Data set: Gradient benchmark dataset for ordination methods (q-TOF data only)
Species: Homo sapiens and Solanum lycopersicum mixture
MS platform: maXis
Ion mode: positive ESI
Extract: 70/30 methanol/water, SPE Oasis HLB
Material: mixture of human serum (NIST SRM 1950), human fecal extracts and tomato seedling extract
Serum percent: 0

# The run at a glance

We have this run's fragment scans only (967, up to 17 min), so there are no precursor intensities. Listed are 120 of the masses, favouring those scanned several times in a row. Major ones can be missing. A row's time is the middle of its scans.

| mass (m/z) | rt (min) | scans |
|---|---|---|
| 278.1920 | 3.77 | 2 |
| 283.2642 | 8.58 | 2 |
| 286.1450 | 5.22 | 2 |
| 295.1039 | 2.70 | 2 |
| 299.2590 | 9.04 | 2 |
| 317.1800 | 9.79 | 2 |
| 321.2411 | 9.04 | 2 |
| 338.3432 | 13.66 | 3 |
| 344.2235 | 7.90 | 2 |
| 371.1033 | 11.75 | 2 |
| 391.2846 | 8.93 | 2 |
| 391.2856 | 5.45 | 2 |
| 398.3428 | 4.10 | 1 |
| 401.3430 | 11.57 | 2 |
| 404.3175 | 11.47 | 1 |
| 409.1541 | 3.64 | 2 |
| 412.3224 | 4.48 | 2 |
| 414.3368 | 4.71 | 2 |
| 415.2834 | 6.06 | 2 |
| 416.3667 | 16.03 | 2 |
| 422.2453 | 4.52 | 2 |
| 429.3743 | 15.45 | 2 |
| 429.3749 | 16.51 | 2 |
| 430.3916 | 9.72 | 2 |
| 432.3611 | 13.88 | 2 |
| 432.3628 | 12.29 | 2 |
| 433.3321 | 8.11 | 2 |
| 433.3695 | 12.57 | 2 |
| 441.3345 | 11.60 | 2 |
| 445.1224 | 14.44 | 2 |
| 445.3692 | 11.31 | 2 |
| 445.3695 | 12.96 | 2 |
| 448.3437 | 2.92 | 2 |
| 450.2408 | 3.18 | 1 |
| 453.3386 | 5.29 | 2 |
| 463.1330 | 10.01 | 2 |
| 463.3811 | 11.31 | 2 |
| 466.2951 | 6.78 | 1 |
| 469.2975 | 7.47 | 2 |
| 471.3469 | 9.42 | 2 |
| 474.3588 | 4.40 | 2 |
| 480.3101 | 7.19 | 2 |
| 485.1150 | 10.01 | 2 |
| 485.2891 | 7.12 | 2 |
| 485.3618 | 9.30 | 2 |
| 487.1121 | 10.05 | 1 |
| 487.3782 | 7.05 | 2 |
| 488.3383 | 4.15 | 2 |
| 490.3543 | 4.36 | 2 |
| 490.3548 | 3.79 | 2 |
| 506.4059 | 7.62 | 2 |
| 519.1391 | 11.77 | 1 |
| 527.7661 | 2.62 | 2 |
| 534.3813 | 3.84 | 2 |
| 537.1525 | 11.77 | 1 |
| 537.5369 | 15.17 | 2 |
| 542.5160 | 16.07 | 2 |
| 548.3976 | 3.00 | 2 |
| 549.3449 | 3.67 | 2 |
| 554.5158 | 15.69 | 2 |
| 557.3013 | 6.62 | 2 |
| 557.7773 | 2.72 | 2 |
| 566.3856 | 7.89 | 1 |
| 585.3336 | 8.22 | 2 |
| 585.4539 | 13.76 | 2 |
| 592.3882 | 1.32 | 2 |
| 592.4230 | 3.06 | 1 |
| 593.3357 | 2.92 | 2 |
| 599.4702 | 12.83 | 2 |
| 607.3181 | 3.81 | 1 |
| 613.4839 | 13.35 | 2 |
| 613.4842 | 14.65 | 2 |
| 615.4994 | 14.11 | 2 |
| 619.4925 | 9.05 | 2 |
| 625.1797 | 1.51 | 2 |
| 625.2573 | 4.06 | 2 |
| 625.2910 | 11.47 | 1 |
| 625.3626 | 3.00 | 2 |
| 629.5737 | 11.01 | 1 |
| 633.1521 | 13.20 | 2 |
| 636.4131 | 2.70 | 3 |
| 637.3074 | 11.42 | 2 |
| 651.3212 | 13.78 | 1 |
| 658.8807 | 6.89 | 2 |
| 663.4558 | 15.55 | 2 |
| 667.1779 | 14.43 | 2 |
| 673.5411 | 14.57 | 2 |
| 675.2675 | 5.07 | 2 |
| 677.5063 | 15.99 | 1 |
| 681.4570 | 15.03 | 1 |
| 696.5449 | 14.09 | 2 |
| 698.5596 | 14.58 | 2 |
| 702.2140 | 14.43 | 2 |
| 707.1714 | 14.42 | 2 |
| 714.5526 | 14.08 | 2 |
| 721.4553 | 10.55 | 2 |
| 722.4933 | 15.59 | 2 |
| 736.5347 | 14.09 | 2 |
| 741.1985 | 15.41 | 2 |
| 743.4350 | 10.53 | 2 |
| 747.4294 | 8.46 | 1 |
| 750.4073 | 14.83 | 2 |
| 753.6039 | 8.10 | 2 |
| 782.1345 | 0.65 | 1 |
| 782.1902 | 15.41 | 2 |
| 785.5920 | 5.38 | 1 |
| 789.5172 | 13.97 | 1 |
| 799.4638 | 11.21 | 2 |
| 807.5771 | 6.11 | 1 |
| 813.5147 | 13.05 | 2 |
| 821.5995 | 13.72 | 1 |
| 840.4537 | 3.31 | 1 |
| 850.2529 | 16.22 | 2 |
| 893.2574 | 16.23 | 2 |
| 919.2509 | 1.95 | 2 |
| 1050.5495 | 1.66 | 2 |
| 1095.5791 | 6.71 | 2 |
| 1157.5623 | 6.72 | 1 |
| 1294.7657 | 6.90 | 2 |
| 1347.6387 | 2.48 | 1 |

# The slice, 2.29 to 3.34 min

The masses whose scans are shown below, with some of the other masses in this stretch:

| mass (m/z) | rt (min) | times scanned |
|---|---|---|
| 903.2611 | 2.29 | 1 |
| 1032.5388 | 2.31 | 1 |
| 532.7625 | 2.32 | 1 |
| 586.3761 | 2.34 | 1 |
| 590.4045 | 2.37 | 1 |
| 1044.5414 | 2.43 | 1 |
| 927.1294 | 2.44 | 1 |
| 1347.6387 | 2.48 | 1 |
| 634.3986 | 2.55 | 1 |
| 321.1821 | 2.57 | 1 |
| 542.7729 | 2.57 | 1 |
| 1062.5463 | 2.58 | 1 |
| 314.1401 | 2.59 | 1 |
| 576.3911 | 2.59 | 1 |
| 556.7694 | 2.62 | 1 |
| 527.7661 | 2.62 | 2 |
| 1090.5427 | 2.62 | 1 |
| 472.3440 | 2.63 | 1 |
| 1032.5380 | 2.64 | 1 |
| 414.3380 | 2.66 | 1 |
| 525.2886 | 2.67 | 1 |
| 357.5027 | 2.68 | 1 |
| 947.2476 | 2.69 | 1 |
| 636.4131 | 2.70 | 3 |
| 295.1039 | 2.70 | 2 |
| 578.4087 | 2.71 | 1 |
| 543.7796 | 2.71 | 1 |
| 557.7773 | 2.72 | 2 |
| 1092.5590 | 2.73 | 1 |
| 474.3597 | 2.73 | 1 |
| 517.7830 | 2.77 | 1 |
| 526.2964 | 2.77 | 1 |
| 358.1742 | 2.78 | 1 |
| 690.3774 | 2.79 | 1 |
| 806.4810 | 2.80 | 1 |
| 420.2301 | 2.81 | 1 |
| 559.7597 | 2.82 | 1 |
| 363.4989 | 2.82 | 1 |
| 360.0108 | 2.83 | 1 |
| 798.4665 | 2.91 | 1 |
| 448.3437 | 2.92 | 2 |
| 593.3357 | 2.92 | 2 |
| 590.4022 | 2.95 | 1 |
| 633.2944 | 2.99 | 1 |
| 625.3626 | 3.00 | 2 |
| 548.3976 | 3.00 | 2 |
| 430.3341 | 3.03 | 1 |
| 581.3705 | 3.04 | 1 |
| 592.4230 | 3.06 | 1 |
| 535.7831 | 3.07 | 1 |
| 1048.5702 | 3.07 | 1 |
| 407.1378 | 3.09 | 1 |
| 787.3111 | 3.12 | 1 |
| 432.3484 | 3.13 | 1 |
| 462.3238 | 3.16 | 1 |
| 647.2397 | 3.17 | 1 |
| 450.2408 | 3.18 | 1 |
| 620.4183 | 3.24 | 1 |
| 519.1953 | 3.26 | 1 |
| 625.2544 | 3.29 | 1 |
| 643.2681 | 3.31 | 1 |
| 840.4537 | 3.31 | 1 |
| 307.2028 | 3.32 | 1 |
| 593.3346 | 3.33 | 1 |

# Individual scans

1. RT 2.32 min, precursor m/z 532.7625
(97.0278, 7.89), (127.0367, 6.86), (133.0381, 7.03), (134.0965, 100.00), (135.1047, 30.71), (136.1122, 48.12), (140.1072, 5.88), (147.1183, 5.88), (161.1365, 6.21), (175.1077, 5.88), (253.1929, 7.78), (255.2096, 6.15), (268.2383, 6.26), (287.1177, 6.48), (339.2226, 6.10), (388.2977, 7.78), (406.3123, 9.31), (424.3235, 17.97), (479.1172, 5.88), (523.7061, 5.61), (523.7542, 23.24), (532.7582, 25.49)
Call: Small ions: 140.1072 C8H14NO+, 136.1122 C9H14N+, 134.0965 C9H12N+.

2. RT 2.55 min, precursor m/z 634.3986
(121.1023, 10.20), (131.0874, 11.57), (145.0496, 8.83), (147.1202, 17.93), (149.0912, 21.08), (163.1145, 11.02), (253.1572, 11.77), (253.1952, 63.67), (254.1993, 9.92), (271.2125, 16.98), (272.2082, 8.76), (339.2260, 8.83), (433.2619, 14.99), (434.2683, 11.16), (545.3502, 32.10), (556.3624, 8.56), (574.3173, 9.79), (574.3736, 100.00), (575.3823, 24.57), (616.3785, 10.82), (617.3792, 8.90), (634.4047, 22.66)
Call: Neutral losses: C2H4O2 to 574.3736. Small ions: 149.0912 C5H13N2O3+.

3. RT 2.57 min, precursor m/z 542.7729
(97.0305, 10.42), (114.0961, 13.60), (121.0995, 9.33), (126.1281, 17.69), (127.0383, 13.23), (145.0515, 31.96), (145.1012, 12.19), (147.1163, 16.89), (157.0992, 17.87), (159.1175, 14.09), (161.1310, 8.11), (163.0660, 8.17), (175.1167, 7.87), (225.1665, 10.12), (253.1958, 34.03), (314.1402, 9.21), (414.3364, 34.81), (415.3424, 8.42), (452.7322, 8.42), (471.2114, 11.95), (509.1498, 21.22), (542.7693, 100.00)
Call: Small ions: 159.1175 C12H15+, 147.1163 C11H15+, 145.1012 C11H13+, 126.1281 C8H16N+.

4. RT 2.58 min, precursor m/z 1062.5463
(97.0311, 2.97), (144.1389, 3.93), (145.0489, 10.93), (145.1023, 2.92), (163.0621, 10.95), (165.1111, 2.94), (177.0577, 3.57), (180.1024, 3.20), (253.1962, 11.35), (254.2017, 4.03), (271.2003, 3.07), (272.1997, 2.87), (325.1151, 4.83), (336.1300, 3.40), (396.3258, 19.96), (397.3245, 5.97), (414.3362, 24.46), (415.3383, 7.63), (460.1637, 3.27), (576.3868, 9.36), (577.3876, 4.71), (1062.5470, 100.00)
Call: Ion formula probably C51H84NO22+. This scan alone may not settle the call.
Peaks: 144.1389 = C8H18NO+; 145.0489 = C6H9O4+; 163.0621 = C9H9NO2+•; 177.0577 = C13H7N+•; 180.1024 = C10H14NO2+; 253.1962 = C19H25+; 272.1997 = C18H26NO+; 325.1151 = C15H19NO7+•; 336.1300 = C13H22NO9+; 396.3258 = C27H42NO+; 414.3362 = C27H44NO2+; 460.1637 = C16H30NO14+; 1062.5470 = precursor

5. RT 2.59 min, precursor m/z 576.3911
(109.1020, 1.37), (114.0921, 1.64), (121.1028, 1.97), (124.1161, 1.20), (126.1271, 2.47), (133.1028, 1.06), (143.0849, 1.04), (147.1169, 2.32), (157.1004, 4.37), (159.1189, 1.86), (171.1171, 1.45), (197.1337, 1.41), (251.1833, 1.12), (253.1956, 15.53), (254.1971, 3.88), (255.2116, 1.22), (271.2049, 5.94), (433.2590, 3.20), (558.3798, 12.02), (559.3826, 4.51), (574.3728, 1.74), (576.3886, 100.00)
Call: Tentatively 3beta-{O-glucopyranosyloxy}-22alphaN-spirosol-5-ene, CC1CCC2(NC1)OC1CC3C4CC=C5CC(OC6OC(CO)C(O)C(O)C6O)CCC5(C)C4CCC3(C)C1C2C or a related isomer (C33H53NO7, [M+H]+). Class: Steroids and steroid derivatives.
Peaks: 109.1020 = C8H13+; 114.0921 = C6H12NO+; 126.1271 = C8H16N+; 143.0849 = C11H11+; 147.1169 = C11H15+; 157.1004 = C12H13+; 171.1171 = C13H15+; 253.1956 = C19H25+; 255.2116 = C19H27+; 271.2049 = C19H27O+; 433.2590 = C25H37O6+; 558.3798 = C33H52NO6+; 576.3886 = precursor

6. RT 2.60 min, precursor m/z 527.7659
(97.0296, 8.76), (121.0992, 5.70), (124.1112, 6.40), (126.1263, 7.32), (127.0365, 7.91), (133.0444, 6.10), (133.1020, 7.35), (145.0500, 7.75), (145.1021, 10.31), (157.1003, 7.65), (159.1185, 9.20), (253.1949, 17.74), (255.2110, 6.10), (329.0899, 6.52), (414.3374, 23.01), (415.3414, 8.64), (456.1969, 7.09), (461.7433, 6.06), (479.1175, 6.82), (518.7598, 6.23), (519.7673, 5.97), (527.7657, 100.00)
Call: Small ions: 133.1020 C10H13+, 124.1112 C8H14N+.

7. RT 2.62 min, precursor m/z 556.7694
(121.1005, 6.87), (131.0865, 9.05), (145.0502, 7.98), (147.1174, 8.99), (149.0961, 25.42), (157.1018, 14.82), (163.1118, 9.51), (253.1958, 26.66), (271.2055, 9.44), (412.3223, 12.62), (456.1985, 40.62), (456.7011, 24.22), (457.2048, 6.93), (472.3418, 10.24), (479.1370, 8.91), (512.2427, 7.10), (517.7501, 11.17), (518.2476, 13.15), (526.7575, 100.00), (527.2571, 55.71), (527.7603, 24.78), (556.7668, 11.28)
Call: Neutral losses: CH2O to 526.7575. Small ions: 163.1118 C11H15O+, 157.1018 C12H13+, 149.0961 C10H13O+, 147.1174 C11H15+, 121.1005 C9H13+.

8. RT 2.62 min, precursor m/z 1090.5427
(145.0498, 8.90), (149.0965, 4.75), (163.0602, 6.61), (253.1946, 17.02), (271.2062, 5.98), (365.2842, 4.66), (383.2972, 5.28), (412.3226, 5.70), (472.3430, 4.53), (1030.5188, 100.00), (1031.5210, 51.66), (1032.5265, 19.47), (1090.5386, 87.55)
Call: Likely formula C52H83NO23 ([M+H]+, ion C52H84NO23+).
Peaks: 145.0498 = C6H9O4+; 149.0965 = C10H13O+; 163.0602 = C6H11O5+; 253.1946 = C19H25+; 271.2062 = C19H27O+; 365.2842 = C26H37O+; 412.3226 = C27H42NO2+; 472.3430 = C29H46NO4+; 1030.5188 = C50H80NO21+; 1090.5386 = precursor
Candidates for C52H83NO23 [M+H]+, with the chance of each: CC(=O)OC1CC(C)CNC12OC1CC3C4CC=C5CC(OC6OC(CO)C(OC7OC(CO)C(O)C(OC8OCC(O)C(O)C8O)C7OC7OC(CO)C(O)C(O)C7O)C(O)C6O)CCC5(C)C4CCC3(C)C1C2C (in silico): 0.20; something else: 0.80

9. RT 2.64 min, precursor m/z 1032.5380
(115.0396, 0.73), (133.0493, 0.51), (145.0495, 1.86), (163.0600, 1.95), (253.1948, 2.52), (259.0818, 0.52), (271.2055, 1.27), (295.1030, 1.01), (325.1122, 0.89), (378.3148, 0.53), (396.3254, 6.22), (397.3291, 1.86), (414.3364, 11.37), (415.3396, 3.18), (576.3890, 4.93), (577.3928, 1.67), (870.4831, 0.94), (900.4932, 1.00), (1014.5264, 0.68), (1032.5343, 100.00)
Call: Likely formula C50H81NO21 ([M+H]+, ion C50H82NO21+). Class: Steroids and steroid derivatives.
Peaks: 115.0396 = C5H7O3+; 133.0493 = C5H9O4+; 145.0495 = C6H9O4+; 163.0600 = C6H11O5+; 253.1948 = C19H25+; 259.0818 = C11H15O7+; 271.2055 = C19H27O+; 295.1030 = C11H19O9+; 325.1122 = C12H21O10+; 378.3148 = C27H40N+; 396.3254 = C27H42NO+; 414.3364 = C27H44NO2+; 576.3890 = C33H54NO7+; 870.4831 = C44H72NO16+; 900.4932 = C45H74NO17+; 1014.5264 = C50H80NO20+; 1032.5343 = precursor
Candidates for C50H81NO21 [M+H]+, with the chance of each: Dehydrotomatine, CC1CCC2(NC1)OC1CC3C4CC=C5CC(OC6OC(CO)C(OC7OC(CO)C(O)C(OC8OCC(O)C(O)C8O)C7OC7OC(CO)C(O)C(O)C7O)C(O)C6O)CCC5(C)C4CCC3(C)C1C2C: 0.29; CC1CCC2(C)C(=NC1)OC1CC3C4CCC5CC(OC6OC(CO)C(OC7OC(CO)C(O)C(OC8OCC(O)C(O)C8O)C7OC7OC(CO)C(O)C(O)C7O)C(O)C6O)CCC5(C)C4CCC3(C)C12: 0.09; CC1CC(O)C2C(C)C3C(CC4C5CC=C6CC(OC7OC(CO)C(OC8OC(CO)C(O)C(OC9OCC(O)C(O)C9O)C8OC8OC(CO)C(O)C(O)C8O)C(O)C7O)CCC6(C)C5CCC43C)N2C1: 0.06; something else: 0.56

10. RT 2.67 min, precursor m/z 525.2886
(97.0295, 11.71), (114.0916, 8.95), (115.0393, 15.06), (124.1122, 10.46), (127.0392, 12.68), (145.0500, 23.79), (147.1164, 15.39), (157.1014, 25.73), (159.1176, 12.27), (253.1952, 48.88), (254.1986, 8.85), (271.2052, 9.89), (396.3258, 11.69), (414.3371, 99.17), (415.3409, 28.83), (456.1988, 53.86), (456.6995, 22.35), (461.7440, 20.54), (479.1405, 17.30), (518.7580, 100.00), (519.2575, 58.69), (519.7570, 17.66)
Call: Small ions: 159.1176 C12H15+, 157.1014 C12H13+, 147.1164 C11H15+, 127.0392 C6H7O3+, 124.1122 C8H14N+, 115.0393 C5H7O3+, 114.0916 C6H12NO+.

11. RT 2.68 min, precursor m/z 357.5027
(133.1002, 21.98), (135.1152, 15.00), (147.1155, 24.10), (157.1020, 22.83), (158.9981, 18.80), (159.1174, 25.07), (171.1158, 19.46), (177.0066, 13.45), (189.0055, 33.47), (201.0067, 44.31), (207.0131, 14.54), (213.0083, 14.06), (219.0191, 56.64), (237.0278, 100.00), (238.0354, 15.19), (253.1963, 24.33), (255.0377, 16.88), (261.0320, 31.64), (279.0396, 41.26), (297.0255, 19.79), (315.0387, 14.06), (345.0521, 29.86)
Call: Small ions: 157.1020 C12H13+.

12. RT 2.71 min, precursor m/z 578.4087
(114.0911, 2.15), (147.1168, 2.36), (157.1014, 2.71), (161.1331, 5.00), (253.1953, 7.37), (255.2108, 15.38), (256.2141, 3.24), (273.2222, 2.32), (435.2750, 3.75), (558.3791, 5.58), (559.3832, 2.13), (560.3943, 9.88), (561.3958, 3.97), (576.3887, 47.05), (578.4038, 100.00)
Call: Likely formula C33H55NO7 ([M+H]+, ion C33H56NO7+).

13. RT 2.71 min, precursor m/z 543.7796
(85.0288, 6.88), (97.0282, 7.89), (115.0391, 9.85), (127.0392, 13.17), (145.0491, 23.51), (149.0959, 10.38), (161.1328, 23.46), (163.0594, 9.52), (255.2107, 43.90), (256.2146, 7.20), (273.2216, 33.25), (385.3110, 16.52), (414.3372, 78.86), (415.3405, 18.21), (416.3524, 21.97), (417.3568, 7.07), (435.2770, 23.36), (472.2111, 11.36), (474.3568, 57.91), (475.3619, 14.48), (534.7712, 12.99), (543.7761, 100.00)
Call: Small ions: 161.1328 C12H17+, 127.0392 C6H7O3+, 115.0391 C5H7O3+, 85.0288 C4H5O2+.

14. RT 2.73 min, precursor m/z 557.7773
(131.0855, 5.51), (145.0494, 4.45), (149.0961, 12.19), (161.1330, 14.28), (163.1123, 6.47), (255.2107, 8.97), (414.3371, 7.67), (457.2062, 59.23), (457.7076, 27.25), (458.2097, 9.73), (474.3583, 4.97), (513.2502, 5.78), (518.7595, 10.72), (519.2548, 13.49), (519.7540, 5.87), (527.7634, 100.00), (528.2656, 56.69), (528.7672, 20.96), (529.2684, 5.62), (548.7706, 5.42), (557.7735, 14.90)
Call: Neutral losses: CH2O to 527.7634. Small ions: 163.1123 C11H15O+, 161.1330 C12H17+, 149.0961 C10H13O+, 131.0855 C10H11+.

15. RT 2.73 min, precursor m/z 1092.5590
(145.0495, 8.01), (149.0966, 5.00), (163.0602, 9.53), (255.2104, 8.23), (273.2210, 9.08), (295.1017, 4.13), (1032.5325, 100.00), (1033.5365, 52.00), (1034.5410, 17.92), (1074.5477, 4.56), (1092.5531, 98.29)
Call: Ion formula probably C52H86NO23+.
Peaks: 145.0495 = C6H9O4+; 149.0966 = C10H13O+; 163.0602 = C6H11O5+; 255.2104 = C19H27+; 273.2210 = C19H29O+; 295.1017 = C11H19O9+; 1032.5325 = C50H82NO21+; 1074.5477 = C52H84NO22+; 1092.5531 = precursor
Candidates for C52H85NO23 [M+H]+, with the chance of each: CC(=O)OC1CC(C)CNC12OC1CC3C4CCC5CC(OC6OC(CO)C(OC7OC(CO)C(O)C(OC8OCC(O)C(O)C8O)C7OC7OC(CO)C(O)C(O)C7O)C(O)C6O)CCC5(C)C4CCC3(C)C1C2C: 0.40; something else: 0.60

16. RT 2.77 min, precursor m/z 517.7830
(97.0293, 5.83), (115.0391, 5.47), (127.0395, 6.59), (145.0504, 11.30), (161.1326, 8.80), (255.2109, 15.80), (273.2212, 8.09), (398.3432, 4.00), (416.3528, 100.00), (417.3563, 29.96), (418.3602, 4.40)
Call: Small ions: 161.1326 C12H17+, 127.0395 C6H7O3+, 115.0391 C5H7O3+.

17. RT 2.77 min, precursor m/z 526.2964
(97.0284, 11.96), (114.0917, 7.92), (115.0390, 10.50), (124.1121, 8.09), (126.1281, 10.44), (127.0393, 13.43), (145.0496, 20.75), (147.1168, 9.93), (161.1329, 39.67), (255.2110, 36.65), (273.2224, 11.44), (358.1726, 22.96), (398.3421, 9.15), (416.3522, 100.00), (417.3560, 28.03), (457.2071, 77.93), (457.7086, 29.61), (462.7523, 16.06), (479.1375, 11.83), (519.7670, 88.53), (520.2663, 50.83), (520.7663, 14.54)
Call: Small ions: 161.1329 C12H17+, 147.1168 C11H15+, 127.0393 C6H7O3+, 126.1281 C8H16N+, 124.1121 C8H14N+, 115.0390 C5H7O3+, 114.0917 C6H12NO+, 97.0284 C5H5O2+.

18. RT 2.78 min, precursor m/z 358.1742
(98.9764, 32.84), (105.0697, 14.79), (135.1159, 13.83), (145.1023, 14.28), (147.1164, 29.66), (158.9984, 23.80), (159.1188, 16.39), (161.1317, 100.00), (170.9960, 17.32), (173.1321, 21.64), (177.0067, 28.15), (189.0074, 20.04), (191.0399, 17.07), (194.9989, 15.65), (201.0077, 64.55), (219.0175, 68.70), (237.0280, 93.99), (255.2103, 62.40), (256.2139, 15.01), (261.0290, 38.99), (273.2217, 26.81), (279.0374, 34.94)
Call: Probably not a sample metabolite as such: calcium adduct ion, CaC10H30N4O7+.

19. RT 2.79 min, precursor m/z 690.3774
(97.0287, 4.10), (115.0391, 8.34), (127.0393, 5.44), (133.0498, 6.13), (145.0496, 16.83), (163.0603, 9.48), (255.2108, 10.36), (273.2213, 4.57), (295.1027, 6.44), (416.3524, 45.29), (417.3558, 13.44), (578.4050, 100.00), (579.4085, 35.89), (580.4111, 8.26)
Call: Formula candidates: C30H62NO12P2+ 0.45. Small ions: 127.0393 C6H7O3+, 115.0391 C5H7O3+.

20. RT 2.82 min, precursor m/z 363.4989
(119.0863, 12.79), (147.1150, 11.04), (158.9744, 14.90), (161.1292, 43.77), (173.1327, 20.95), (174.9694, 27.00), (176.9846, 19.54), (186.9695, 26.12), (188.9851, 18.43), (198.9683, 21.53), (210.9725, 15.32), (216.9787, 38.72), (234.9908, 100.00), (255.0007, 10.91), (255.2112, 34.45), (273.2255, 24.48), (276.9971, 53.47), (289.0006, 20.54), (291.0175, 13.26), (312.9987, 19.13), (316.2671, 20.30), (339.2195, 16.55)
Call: Small ions: 119.0863 C9H11+.

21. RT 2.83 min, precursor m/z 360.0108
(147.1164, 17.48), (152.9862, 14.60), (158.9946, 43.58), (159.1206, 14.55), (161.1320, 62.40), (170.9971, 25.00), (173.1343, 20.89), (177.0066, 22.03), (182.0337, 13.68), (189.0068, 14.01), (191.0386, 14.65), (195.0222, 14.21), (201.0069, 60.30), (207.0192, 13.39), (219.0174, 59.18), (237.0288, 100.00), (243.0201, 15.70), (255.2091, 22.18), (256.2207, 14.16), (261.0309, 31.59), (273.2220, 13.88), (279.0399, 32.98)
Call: Reads as metal adduct ion.

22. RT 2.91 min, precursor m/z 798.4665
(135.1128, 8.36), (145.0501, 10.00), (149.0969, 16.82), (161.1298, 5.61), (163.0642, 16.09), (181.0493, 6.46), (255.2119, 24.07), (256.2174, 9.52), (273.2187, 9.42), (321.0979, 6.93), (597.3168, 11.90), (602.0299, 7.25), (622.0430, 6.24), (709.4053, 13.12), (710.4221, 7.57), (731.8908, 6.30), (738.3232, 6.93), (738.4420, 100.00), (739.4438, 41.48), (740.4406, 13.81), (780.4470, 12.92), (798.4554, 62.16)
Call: Ion formula probably C40H65N5NaO10+. This scan alone may not settle the call.
Peaks: 135.1128 = C5H15N2O2+; 149.0969 = C10H13O+; 255.2119 = C19H27+; 738.4420 = C38H61N5NaO8+; 798.4554 = precursor

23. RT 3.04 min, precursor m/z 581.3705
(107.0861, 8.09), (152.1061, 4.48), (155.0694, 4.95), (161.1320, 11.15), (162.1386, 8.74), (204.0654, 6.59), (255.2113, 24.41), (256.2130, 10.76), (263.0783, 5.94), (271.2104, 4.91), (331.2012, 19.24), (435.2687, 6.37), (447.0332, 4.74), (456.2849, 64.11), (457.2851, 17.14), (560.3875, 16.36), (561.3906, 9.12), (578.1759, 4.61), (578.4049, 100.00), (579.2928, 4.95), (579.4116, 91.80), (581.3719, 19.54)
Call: Small ions: 161.1320 C12H17+, 107.0861 C8H11+.

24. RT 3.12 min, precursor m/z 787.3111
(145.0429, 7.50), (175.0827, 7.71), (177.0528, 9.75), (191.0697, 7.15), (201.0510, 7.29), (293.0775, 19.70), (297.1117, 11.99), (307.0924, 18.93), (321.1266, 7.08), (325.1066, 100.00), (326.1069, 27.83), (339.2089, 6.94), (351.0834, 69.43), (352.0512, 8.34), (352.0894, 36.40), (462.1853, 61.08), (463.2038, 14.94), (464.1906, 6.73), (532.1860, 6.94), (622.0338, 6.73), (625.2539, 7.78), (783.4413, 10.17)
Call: Likely formula C42H46N2O13 ([M+H]+, ion C42H47N2O13+).
Peaks: 191.0697 = C11H11O3+; 201.0510 = C7H9N2O5+; 293.0775 = C13H13N2O6+; 297.1117 = C18H17O4+; 307.0924 = C14H15N2O6+; 321.1266 = C24H17O+; 325.1066 = C19H17O5+; 326.1069 = C11H20NO10+; 351.0834 = C15H15N2O8+; 352.0512 = C11H14NO12+; 462.1853 = C19H30N2O11+•; 463.2038 = C30H27N2O3+; 625.2539 = C36H37N2O8+

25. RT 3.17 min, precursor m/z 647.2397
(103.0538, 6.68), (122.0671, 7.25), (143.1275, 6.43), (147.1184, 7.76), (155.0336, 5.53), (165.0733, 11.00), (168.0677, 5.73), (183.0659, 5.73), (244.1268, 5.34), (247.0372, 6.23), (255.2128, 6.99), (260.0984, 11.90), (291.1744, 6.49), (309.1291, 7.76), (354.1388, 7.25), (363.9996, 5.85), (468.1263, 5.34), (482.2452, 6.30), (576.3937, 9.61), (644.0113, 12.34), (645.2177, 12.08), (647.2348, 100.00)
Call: Ion formula probably C36H36N2NaO8+. This ion alone may not settle the call.
Peaks: 103.0538 = C8H7+; 155.0336 = C7H7O4+; 168.0677 = C11H8N2+•; 183.0659 = C9H11O4+; 247.0372 = C14H8NaO3+; 291.1744 = C21H23O+; 309.1291 = C11H21N2O8+; 482.2452 = C33H33NNaO+; 647.2348 = precursor

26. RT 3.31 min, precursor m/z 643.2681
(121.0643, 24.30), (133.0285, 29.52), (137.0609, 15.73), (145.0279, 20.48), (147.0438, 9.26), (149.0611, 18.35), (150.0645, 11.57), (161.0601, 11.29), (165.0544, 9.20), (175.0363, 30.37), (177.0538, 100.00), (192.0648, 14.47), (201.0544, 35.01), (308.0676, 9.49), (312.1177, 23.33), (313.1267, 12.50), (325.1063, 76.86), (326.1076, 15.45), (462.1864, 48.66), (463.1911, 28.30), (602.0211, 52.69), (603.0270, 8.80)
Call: Tentatively Cannabisin E, COc1cc(C(O)C(Oc2ccc(C=CC(=O)NCCc3ccc(O)cc3)cc2OC)C(=O)NCCc2ccc(O)cc2)ccc1O or a related isomer (C36H38N2O9, [M+H]+).
Peaks: 121.0643 = C8H9O+; 133.0285 = C8H5O2+; 145.0279 = C9H5O2+; 147.0438 = C9H7O2+; 161.0601 = C10H9O2+; 165.0544 = C9H9O3+; 177.0538 = C10H9O3+; 192.0648 = C10H10NO3+; 201.0544 = C12H9O3+; 313.1267 = C15H21O7+; 325.1063 = C19H17O5+; 462.1864 = C34H24NO+; 463.1911 = C31H27O4+
Candidates for C36H38N2O9 [M+H]+, with the chance of each: Cannabisin E, COc1cc(C(O)C(Oc2ccc(C=CC(=O)NCCc3ccc(O)cc3)cc2OC)C(=O)NCCc2ccc(O)cc2)ccc1O: 0.49; COc1cc(C=CC(=O)NCCc2ccc(O)cc2)cc(OC(C(=O)NCCc2ccc(O)cc2)C(O)c2ccc(O)c(OC)c2)c1: 0.11; something else: 0.40

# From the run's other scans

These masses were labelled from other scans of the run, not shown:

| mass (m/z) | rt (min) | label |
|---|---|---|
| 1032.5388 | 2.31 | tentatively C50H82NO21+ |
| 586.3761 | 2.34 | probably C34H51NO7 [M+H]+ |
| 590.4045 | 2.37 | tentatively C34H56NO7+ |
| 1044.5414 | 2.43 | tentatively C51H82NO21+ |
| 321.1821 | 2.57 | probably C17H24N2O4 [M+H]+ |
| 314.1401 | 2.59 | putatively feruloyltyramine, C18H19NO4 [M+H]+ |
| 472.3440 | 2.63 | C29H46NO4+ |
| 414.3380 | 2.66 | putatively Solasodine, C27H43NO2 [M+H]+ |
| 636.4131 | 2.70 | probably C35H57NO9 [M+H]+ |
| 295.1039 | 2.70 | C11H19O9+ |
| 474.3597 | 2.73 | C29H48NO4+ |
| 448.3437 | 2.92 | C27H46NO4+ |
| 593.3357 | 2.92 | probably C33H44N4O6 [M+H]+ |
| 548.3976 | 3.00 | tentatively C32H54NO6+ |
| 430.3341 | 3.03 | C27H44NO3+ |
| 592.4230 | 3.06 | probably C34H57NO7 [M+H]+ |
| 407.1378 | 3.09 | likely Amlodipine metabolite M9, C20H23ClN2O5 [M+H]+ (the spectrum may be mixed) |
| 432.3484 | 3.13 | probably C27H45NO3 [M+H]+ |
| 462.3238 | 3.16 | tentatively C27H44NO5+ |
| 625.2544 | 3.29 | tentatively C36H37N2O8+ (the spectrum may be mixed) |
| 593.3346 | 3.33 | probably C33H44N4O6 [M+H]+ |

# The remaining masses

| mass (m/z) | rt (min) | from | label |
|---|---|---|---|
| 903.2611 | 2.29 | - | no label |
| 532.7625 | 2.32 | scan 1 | no label |
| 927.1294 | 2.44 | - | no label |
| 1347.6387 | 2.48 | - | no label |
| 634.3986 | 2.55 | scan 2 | no label |
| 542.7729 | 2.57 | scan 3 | no label |
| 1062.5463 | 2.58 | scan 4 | tentatively C51H84NO22+ |
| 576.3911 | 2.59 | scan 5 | tentatively 3beta-{O-glucopyranosyloxy}-22alphaN-spirosol-5-ene or an isomer, C33H53NO7 [M+H]+ |
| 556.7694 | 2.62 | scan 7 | no label |
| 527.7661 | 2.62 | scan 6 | no label |
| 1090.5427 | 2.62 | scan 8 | probably C52H83NO23 [M+H]+ |
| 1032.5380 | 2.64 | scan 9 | probably C50H81NO21 [M+H]+ |
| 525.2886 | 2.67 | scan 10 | no label |
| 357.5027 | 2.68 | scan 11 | no label |
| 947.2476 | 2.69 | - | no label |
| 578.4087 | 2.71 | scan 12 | probably C33H55NO7 [M+H]+ |
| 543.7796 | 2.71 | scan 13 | no label |
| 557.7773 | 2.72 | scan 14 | no label |
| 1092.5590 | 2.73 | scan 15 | tentatively C52H86NO23+ |
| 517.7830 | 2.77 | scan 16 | no label |
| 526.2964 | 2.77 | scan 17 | no label |
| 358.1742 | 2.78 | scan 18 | probably a calcium adduct ion |
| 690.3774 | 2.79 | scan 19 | no label |
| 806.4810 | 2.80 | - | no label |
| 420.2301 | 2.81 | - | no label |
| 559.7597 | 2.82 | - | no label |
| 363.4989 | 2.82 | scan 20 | no label |
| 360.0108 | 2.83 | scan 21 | probably a metal adduct ion |
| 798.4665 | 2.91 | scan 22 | tentatively C40H65N5NaO10+ |
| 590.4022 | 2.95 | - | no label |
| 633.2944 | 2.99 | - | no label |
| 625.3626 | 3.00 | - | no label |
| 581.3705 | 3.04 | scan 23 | no label |
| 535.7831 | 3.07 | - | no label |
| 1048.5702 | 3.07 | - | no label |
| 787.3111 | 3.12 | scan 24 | probably C42H46N2O13 [M+H]+ |
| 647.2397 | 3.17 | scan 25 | tentatively C36H36N2NaO8+ |
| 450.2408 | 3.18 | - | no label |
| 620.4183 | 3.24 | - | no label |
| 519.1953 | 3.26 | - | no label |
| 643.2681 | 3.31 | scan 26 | tentatively Cannabisin E or an isomer, C36H38N2O9 [M+H]+ |
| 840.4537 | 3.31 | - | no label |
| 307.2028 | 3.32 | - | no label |